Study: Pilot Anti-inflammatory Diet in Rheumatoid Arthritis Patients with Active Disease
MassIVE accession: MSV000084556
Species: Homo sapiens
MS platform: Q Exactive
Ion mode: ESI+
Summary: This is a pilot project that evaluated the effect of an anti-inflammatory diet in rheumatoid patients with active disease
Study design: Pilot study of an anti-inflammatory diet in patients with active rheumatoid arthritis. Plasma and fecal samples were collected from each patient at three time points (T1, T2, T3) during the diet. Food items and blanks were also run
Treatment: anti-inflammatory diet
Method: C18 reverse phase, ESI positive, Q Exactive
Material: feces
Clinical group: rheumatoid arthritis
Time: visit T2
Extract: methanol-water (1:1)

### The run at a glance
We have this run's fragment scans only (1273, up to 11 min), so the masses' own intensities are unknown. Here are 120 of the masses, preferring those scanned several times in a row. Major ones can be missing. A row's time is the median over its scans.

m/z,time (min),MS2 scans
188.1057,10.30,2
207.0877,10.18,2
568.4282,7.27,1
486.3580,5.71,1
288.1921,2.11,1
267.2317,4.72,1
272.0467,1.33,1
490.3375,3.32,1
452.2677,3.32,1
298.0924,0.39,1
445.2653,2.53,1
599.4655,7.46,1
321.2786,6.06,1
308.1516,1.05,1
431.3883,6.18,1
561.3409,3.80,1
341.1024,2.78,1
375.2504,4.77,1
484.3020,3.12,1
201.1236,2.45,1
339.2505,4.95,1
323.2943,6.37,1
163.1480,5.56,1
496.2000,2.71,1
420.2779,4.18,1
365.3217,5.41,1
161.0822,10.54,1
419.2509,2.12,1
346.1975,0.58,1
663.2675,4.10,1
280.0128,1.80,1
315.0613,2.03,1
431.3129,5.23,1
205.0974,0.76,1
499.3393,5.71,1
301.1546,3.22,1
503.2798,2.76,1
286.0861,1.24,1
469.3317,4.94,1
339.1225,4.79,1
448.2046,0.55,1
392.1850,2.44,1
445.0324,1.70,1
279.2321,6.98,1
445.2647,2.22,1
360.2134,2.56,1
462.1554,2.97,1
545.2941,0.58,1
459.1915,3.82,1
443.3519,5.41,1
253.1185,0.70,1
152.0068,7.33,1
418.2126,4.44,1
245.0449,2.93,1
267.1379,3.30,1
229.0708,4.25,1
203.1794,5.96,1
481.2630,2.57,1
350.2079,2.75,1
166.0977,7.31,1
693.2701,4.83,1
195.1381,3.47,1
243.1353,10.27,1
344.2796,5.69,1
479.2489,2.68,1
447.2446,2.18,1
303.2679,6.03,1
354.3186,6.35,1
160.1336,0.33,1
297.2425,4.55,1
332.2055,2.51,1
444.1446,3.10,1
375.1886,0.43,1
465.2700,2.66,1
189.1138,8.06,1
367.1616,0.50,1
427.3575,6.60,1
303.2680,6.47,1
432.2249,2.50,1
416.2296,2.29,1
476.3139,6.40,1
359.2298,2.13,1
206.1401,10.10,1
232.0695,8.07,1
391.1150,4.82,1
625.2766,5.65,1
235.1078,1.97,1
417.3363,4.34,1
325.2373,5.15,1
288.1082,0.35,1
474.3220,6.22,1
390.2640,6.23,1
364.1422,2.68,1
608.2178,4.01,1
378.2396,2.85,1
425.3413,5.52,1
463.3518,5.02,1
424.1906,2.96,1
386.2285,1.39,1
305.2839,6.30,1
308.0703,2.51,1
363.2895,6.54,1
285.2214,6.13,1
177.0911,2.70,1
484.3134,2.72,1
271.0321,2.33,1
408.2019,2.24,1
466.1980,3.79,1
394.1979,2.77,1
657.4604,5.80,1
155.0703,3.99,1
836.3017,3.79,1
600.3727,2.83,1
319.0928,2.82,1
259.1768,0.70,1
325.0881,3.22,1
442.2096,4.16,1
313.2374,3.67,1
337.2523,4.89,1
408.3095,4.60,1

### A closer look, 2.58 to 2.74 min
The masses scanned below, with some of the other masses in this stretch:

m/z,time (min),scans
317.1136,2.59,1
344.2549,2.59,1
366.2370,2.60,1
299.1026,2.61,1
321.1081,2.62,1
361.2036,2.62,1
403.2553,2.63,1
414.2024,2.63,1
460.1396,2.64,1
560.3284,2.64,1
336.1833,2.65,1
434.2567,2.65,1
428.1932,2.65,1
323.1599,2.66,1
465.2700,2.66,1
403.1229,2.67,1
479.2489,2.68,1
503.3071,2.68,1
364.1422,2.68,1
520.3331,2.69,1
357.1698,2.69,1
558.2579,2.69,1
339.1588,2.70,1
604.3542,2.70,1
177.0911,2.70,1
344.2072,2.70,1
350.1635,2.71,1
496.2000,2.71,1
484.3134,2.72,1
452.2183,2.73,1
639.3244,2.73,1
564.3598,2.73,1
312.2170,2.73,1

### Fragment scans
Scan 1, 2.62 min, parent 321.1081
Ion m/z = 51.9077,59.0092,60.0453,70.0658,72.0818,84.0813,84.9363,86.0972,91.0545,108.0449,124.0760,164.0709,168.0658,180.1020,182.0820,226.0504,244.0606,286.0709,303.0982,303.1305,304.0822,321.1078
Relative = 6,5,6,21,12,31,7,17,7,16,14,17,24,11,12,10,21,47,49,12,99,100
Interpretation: Ion formula C15H17N2O6+; adduct and structure open.
Fragment ions:
- 60.0453 C2H6NO+
- 70.0658 C4H8N+
- 72.0818 C4H10N+
- 84.0813 C5H10N+
- 86.0972 C5H12N+
- 91.0545 C7H7+
- 108.0449 C6H6NO+
- 124.0760 C7H10NO+
- 164.0709 C9H10NO2+
- 168.0658 C8H10NO3+
- 180.1020 C10H14NO2+
- 182.0820 C9H12NO3+
- 226.0504 C13H8NO3+
- 244.0606 C13H10NO4+ (C2H7NO2 lost)
- 286.0709 C15H12NO5+ (H2O + NH3 lost)
- 303.0982 C15H15N2O5+ (H2O lost)
- 304.0822 C15H14NO6+ (NH3 lost)
- 321.1078 precursor

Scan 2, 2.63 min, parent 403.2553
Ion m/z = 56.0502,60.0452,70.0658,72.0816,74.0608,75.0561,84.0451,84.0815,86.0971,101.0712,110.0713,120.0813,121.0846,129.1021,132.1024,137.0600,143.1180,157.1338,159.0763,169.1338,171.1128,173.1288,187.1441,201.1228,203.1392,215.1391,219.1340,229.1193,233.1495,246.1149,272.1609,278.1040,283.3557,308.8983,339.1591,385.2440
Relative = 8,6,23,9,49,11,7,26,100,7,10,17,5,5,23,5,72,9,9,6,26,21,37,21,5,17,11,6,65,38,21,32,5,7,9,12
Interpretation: C18H35N4O6+; most likely C18H34N4O6 as [M+H]+. No structure assigned. Class: Polypeptides.
Fragment ions:
- 56.0502 C3H6N+
- 60.0452 C2H6NO+
- 70.0658 C4H8N+
- 72.0816 C4H10N+
- 74.0608 C3H8NO+
- 75.0561 C2H7N2O+
- 84.0451 C4H6NO+
- 84.0815 C5H10N+
- 86.0971 C5H12N+
- 101.0712 C4H9N2O+
- 110.0713 C5H8N3+
- 120.0813 C8H10N+
- 129.1021 C6H13N2O+
- 132.1024 C6H14NO2+
- 137.0600 C8H9O2+
- 143.1180 C7H15N2O+
- 157.1338 C8H17N2O+
- 159.0763 C6H11N2O3+
- 169.1338 C9H17N2O+
- 171.1128 C8H15N2O2+
- 173.1288 C8H17N2O2+
- 187.1441 C9H19N2O2+
- 203.1392 C9H19N2O3+
- 215.1391 C10H19N2O3+
- 219.1340 C9H19N2O4+
- 229.1193 C10H17N2O4+
- 233.1495 C10H21N2O4+
- 272.1609 C12H22N3O4+
- 385.2440 C18H33N4O5+ (H2O lost)

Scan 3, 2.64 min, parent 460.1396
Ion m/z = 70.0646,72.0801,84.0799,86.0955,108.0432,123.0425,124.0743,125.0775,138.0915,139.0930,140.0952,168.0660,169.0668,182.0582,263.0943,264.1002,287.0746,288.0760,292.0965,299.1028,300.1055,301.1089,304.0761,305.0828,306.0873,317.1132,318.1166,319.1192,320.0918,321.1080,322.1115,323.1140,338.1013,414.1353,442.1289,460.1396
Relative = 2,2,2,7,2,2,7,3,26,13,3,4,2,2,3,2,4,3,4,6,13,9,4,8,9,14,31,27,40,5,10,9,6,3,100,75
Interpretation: Candidate ion formulas, none certain: C18H26N3O9S+ 0.10. Precursor loses H2O to 442.1289. Small ions: 138.0915 C8H12NO+.

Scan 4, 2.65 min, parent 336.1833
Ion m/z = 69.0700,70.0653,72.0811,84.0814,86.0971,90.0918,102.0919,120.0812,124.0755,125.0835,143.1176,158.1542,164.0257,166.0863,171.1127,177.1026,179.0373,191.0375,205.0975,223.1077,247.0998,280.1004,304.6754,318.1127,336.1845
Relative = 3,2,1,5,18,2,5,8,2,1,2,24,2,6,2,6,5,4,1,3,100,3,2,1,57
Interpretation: C18H26ClN3O, [M+H]+: Hydroxychloroquine or an isomer (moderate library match). CCN(CCO)CCCC(C)Nc1ccnc2cc(Cl)ccc12. (Quinolines and derivatives).
Fragment ions:
- 86.0971 C5H12N+
- 90.0918 C4H12NO+
- 102.0919 C5H12NO+
- 158.1542 C9H20NO+
- 164.0257 C9H7ClN+
- 179.0373 C9H8ClN2+
- 191.0375 C10H8ClN2+
- 247.0998 C14H16ClN2+ (C4H11NO lost)
- 336.1845 precursor

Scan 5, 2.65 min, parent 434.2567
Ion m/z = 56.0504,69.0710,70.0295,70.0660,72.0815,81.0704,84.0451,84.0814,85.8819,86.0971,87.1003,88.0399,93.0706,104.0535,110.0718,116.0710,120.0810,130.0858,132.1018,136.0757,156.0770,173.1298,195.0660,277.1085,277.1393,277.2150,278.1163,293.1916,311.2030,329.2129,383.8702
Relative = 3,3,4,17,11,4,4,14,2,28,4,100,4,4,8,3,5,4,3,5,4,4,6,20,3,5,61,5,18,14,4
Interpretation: Small ions: 136.0757 C8H10NO+, 110.0718 C5H8N3+, 88.0399 C3H6NO2+, 86.0971 C5H12N+, 84.0814 C5H10N+, 72.0815 C4H10N+. Commonly read as 86.0971 (leucine or isoleucine immonium), though other structures fit.

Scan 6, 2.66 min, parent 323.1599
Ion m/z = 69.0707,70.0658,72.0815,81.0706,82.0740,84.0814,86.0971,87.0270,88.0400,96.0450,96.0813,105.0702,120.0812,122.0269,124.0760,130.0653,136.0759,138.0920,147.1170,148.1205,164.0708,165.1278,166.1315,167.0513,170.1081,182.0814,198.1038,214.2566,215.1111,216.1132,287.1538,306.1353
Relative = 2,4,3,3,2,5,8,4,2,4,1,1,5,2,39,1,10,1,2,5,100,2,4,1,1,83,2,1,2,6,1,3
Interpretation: Tentative composition C16H23N2O5+.
Fragment ions:
- 70.0658 C4H8N+
- 84.0814 C5H10N+
- 86.0971 C5H12N+
- 96.0450 C5H6NO+
- 120.0812 C8H10N+
- 124.0760 C7H10NO+
- 136.0759 C8H10NO+
- 164.0708 C9H10NO2+
- 182.0814 C9H12NO3+

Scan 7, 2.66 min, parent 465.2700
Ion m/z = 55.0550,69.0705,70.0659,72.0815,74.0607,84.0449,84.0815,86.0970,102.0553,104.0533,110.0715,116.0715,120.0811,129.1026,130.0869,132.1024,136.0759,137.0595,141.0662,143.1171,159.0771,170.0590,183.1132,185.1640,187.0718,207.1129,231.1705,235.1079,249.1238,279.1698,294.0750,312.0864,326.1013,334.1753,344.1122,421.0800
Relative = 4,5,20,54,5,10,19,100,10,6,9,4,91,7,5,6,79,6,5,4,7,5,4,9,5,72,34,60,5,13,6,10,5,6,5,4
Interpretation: C23H37N4O6+; most likely C23H36N4O6 as [M+H]+. No structure assigned.
Fragment ions:
- 55.0550 C4H7+
- 69.0705 C5H9+
- 70.0659 C4H8N+
- 72.0815 C4H10N+
- 74.0607 C3H8NO+
- 84.0449 C4H6NO+
- 84.0815 C5H10N+
- 86.0970 C5H12N+
- 102.0553 C4H8NO2+
- 110.0715 C5H8N3+
- 116.0715 C5H10NO2+
- 120.0811 C8H10N+
- 129.1026 C6H13N2O+
- 130.0869 C6H12NO2+
- 132.1024 C6H14NO2+
- 136.0759 C8H10NO+
- 137.0595 C8H9O2+
- 141.0662 C6H9N2O2+
- 159.0771 C6H11N2O3+
- 183.1132 C9H15N2O2+
- 187.0718 C7H11N2O4+
- 207.1129 C11H15N2O2+
- 231.1705 C11H23N2O3+
- 235.1079 C12H15N2O3+
- 249.1238 C13H17N2O3+

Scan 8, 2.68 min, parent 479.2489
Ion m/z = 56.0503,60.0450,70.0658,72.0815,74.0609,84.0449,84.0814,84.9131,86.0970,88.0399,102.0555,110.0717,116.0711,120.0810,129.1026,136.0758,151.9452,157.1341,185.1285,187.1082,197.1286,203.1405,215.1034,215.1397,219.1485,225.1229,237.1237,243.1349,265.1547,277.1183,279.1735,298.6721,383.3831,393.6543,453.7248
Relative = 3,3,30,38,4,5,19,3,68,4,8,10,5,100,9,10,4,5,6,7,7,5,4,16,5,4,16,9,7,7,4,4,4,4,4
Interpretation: C23H35N4O7+; most likely C23H34N4O7 as [M+H]+. No structure assigned.
Fragment ions:
- 70.0658 C4H8N+
- 72.0815 C4H10N+
- 84.0449 C4H6NO+
- 84.0814 C5H10N+
- 86.0970 C5H12N+
- 88.0399 C3H6NO2+
- 102.0555 C4H8NO2+
- 110.0717 C5H8N3+
- 116.0711 C5H10NO2+
- 120.0810 C8H10N+
- 129.1026 C6H13N2O+
- 136.0758 C8H10NO+
- 157.1341 C8H17N2O+
- 185.1285 C9H17N2O2+
- 187.1082 C8H15N2O3+
- 197.1286 C10H17N2O2+
- 203.1405 C9H19N2O3+
- 215.1397 C10H19N2O3+
- 225.1229 C11H17N2O3+
- 237.1237 C12H17N2O3+
- 243.1349 C11H19N2O4+
- 265.1547 C14H21N2O3+
- 277.1183 C14H17N2O4+

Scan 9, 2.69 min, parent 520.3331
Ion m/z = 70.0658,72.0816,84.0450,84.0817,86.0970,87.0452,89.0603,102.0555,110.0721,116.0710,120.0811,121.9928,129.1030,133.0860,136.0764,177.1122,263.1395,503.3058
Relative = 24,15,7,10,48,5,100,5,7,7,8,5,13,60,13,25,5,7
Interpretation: Ion formula C22H50NO12+; adduct and structure open. Class: Organooxygen compounds.
Fragment ions:
- 87.0452 C4H7O2+
- 89.0603 C4H9O2+
- 133.0860 C6H13O3+
- 177.1122 C8H17O4+
- 503.3058 C22H47O12+ (NH3 lost)

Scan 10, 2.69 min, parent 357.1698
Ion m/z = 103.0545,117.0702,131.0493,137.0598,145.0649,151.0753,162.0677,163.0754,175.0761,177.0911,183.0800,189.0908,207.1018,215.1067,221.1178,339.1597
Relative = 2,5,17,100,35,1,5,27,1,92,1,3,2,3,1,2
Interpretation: [M+H-H2O]+ of C21H26O6, probably Hexahydrocurcumin, COc1cc(CCC(=O)CC(O)CCc2ccc(O)c(OC)c2)ccc1O. Class: Diarylheptanoids.
Fragment ions:
- 117.0702 C9H9+
- 131.0493 C9H7O+
- 137.0598 C8H9O2+ (piece *Cc1ccc(O)c(OC)c1)
- 145.0649 C10H9O+
- 163.0754 C10H11O2+
- 177.0911 C11H13O2+
Structure candidates, most likely first:
- Hexahydrocurcumin, COc1cc(CCC(=O)CC(O)CCc2ccc(O)c(OC)c2)ccc1O as [M+H-H2O]+: 0.72
- Gingerenone A, COc1cc(CCC=CC(=O)CCc2ccc(O)c(OC)c2)ccc1O as [M+H]+: 0.04
- none of these: 0.24

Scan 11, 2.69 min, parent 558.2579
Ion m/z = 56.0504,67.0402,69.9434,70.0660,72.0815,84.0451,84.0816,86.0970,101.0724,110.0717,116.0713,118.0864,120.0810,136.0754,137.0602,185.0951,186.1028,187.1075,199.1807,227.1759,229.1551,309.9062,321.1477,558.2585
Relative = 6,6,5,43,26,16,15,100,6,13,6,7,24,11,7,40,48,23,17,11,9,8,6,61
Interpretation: Small ions: 137.0602 C8H9O2+, 120.0810 C8H10N+, 118.0864 C5H12NO2+, 116.0713 C5H10NO2+, 110.0717 C5H8N3+, 86.0970 C5H12N+, 84.0816 C5H10N+, 84.0451 C4H6NO+, 72.0815 C4H10N+. Commonly read as 120.0810 (phenylalanine immonium), 86.0970 (leucine or isoleucine immonium), 84.0451 (glutamate or glutamine fragment), though other structures fit.

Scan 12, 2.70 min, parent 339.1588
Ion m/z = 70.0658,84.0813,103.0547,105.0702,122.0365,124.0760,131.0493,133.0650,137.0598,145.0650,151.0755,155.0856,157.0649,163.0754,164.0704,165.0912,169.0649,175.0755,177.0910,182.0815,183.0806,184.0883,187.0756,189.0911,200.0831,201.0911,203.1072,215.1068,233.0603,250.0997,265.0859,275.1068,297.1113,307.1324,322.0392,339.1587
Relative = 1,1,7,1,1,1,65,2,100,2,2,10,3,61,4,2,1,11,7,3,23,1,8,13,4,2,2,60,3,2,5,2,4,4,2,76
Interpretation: Elutes with scan 10, and together they fit one molecule, C21H26O6, as [M+H-H2O]+ there and [M+H-2H2O]+ here. That would make the ion C21H23O4+.
Fragment ions:
- 103.0547 C8H7+
- 105.0702 C8H9+
- 131.0493 C9H7O+
- 133.0650 C9H9O+
- 137.0598 C8H9O2+
- 145.0650 C10H9O+
- 151.0755 C9H11O2+
- 155.0856 C12H11+
- 157.0649 C11H9O+
- 163.0754 C10H11O2+
- 165.0912 C10H13O2+
- 169.0649 C12H9O+
- 177.0910 C11H13O2+
- 183.0806 C13H11O+
- 189.0911 C12H13O2+
- 201.0911 C13H13O2+
- 203.1072 C13H15O2+
- 215.1068 C14H15O2+
- 339.1587 precursor

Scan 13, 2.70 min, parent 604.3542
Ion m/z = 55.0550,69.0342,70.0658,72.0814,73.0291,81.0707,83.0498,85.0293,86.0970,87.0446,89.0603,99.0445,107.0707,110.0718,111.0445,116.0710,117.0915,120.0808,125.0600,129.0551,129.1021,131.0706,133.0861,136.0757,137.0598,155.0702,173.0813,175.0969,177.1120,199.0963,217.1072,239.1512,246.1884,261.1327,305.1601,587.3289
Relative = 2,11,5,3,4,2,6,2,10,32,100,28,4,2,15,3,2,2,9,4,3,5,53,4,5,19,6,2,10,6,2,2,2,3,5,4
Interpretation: C26H54NO14+; most likely C26H50O14 as [M+NH4]+. No structure assigned.
Fragment ions:
- 69.0342 C4H5O+
- 73.0291 C3H5O2+
- 83.0498 C5H7O+
- 87.0446 C4H7O2+
- 89.0603 C4H9O2+
- 99.0445 C5H7O2+
- 111.0445 C6H7O2+
- 125.0600 C7H9O2+
- 131.0706 C6H11O3+
- 133.0861 C6H13O3+
- 137.0598 C8H9O2+
- 155.0702 C8H11O3+
- 173.0813 C8H13O4+
- 177.1120 C8H17O4+
- 199.0963 C10H15O4+
- 305.1601 C14H25O7+

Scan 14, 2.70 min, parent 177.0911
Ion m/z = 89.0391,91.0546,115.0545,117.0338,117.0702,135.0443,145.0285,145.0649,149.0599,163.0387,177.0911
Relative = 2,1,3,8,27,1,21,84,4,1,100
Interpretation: Ion formula C11H13O2+; adduct and structure open.
Fragment ions:
- 117.0338 C8H5O+ (C3H8O lost)
- 117.0702 C9H9+ (C2H4O2 lost)
- 145.0649 C10H9O+ (CH4O lost)
- 149.0599 C9H9O2+ (C2H4 lost)
- 177.0911 precursor

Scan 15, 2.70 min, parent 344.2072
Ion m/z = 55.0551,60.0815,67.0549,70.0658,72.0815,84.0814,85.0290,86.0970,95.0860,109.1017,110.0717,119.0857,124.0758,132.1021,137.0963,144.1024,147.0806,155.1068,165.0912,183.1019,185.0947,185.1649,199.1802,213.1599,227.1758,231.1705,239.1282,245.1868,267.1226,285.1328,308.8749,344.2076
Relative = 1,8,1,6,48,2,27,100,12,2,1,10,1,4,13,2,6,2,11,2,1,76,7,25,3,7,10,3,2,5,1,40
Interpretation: Tentatively the lipid CAR 10:2;O2 (C17H29NO6, [M+H]+).
Fragment ions:
- 60.0815 C3H10N+
- 70.0658 C4H8N+
- 72.0815 C4H10N+
- 85.0290 C4H5O2+
- 86.0970 C5H12N+
- 95.0860 C7H11+
- 119.0857 C9H11+
- 132.1021 C6H14NO2+
- 137.0963 C9H13O+
- 147.0806 C10H11O+
- 165.0912 C10H13O2+
- 239.1282 C13H19O4+
- 285.1328 C14H21O6+ (C3H9N lost)
- 344.2076 precursor

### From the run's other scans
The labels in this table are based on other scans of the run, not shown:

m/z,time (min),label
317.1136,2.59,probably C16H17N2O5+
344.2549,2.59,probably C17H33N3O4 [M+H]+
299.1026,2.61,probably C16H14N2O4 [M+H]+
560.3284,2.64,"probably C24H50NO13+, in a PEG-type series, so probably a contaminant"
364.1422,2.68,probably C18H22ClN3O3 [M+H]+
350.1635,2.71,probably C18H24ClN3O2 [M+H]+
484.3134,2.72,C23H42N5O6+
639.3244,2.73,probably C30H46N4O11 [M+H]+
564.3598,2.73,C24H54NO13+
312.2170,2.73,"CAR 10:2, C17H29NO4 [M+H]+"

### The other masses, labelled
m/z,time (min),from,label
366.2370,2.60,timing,probably [M+Na]+ of the molecule that gives 344.2549 (C17H33N3O4)
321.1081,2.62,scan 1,C15H17N2O6+
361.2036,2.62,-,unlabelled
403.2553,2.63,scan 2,probably C18H34N4O6 [M+H]+
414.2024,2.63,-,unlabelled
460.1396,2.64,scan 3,unlabelled
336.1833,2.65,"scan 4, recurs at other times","tentatively Hydroxychloroquine or an isomer, C18H26ClN3O [M+H]+ (perhaps background, or a peak's tail)"
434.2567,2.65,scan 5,unlabelled
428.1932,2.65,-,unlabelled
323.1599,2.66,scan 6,tentatively C16H23N2O5+
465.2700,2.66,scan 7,probably C23H36N4O6 [M+H]+
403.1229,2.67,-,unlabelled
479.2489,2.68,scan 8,probably C23H34N4O7 [M+H]+
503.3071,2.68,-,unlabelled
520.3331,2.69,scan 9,C22H50NO12+
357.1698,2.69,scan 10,"likely Hexahydrocurcumin, C21H26O6 [M+H-H2O]+"
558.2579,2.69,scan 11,unlabelled
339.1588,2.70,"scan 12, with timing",probably [M+H-2H2O]+ of the molecule that gives 357.1698 (likely Hexahydrocurcumin)
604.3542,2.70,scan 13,"probably C26H50O14 [M+NH4]+, in a PEG-type series, so probably a contaminant"
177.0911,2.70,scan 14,C11H13O2+
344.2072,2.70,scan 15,"tentatively CAR 10:2;O2, C17H29NO6 [M+H]+"
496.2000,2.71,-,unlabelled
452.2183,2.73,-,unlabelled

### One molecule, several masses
- At 2.59 min, 2 masses probably come from one molecule, C17H33N3O4: 344.2549 [M+H]+ and 366.2370 [M+Na]+.
- At 2.69 min, 2 masses probably come from one molecule, likely Hexahydrocurcumin (C21H26O6): 357.1698 [M+H-H2O]+ and 339.1588 [M+H-2H2O]+.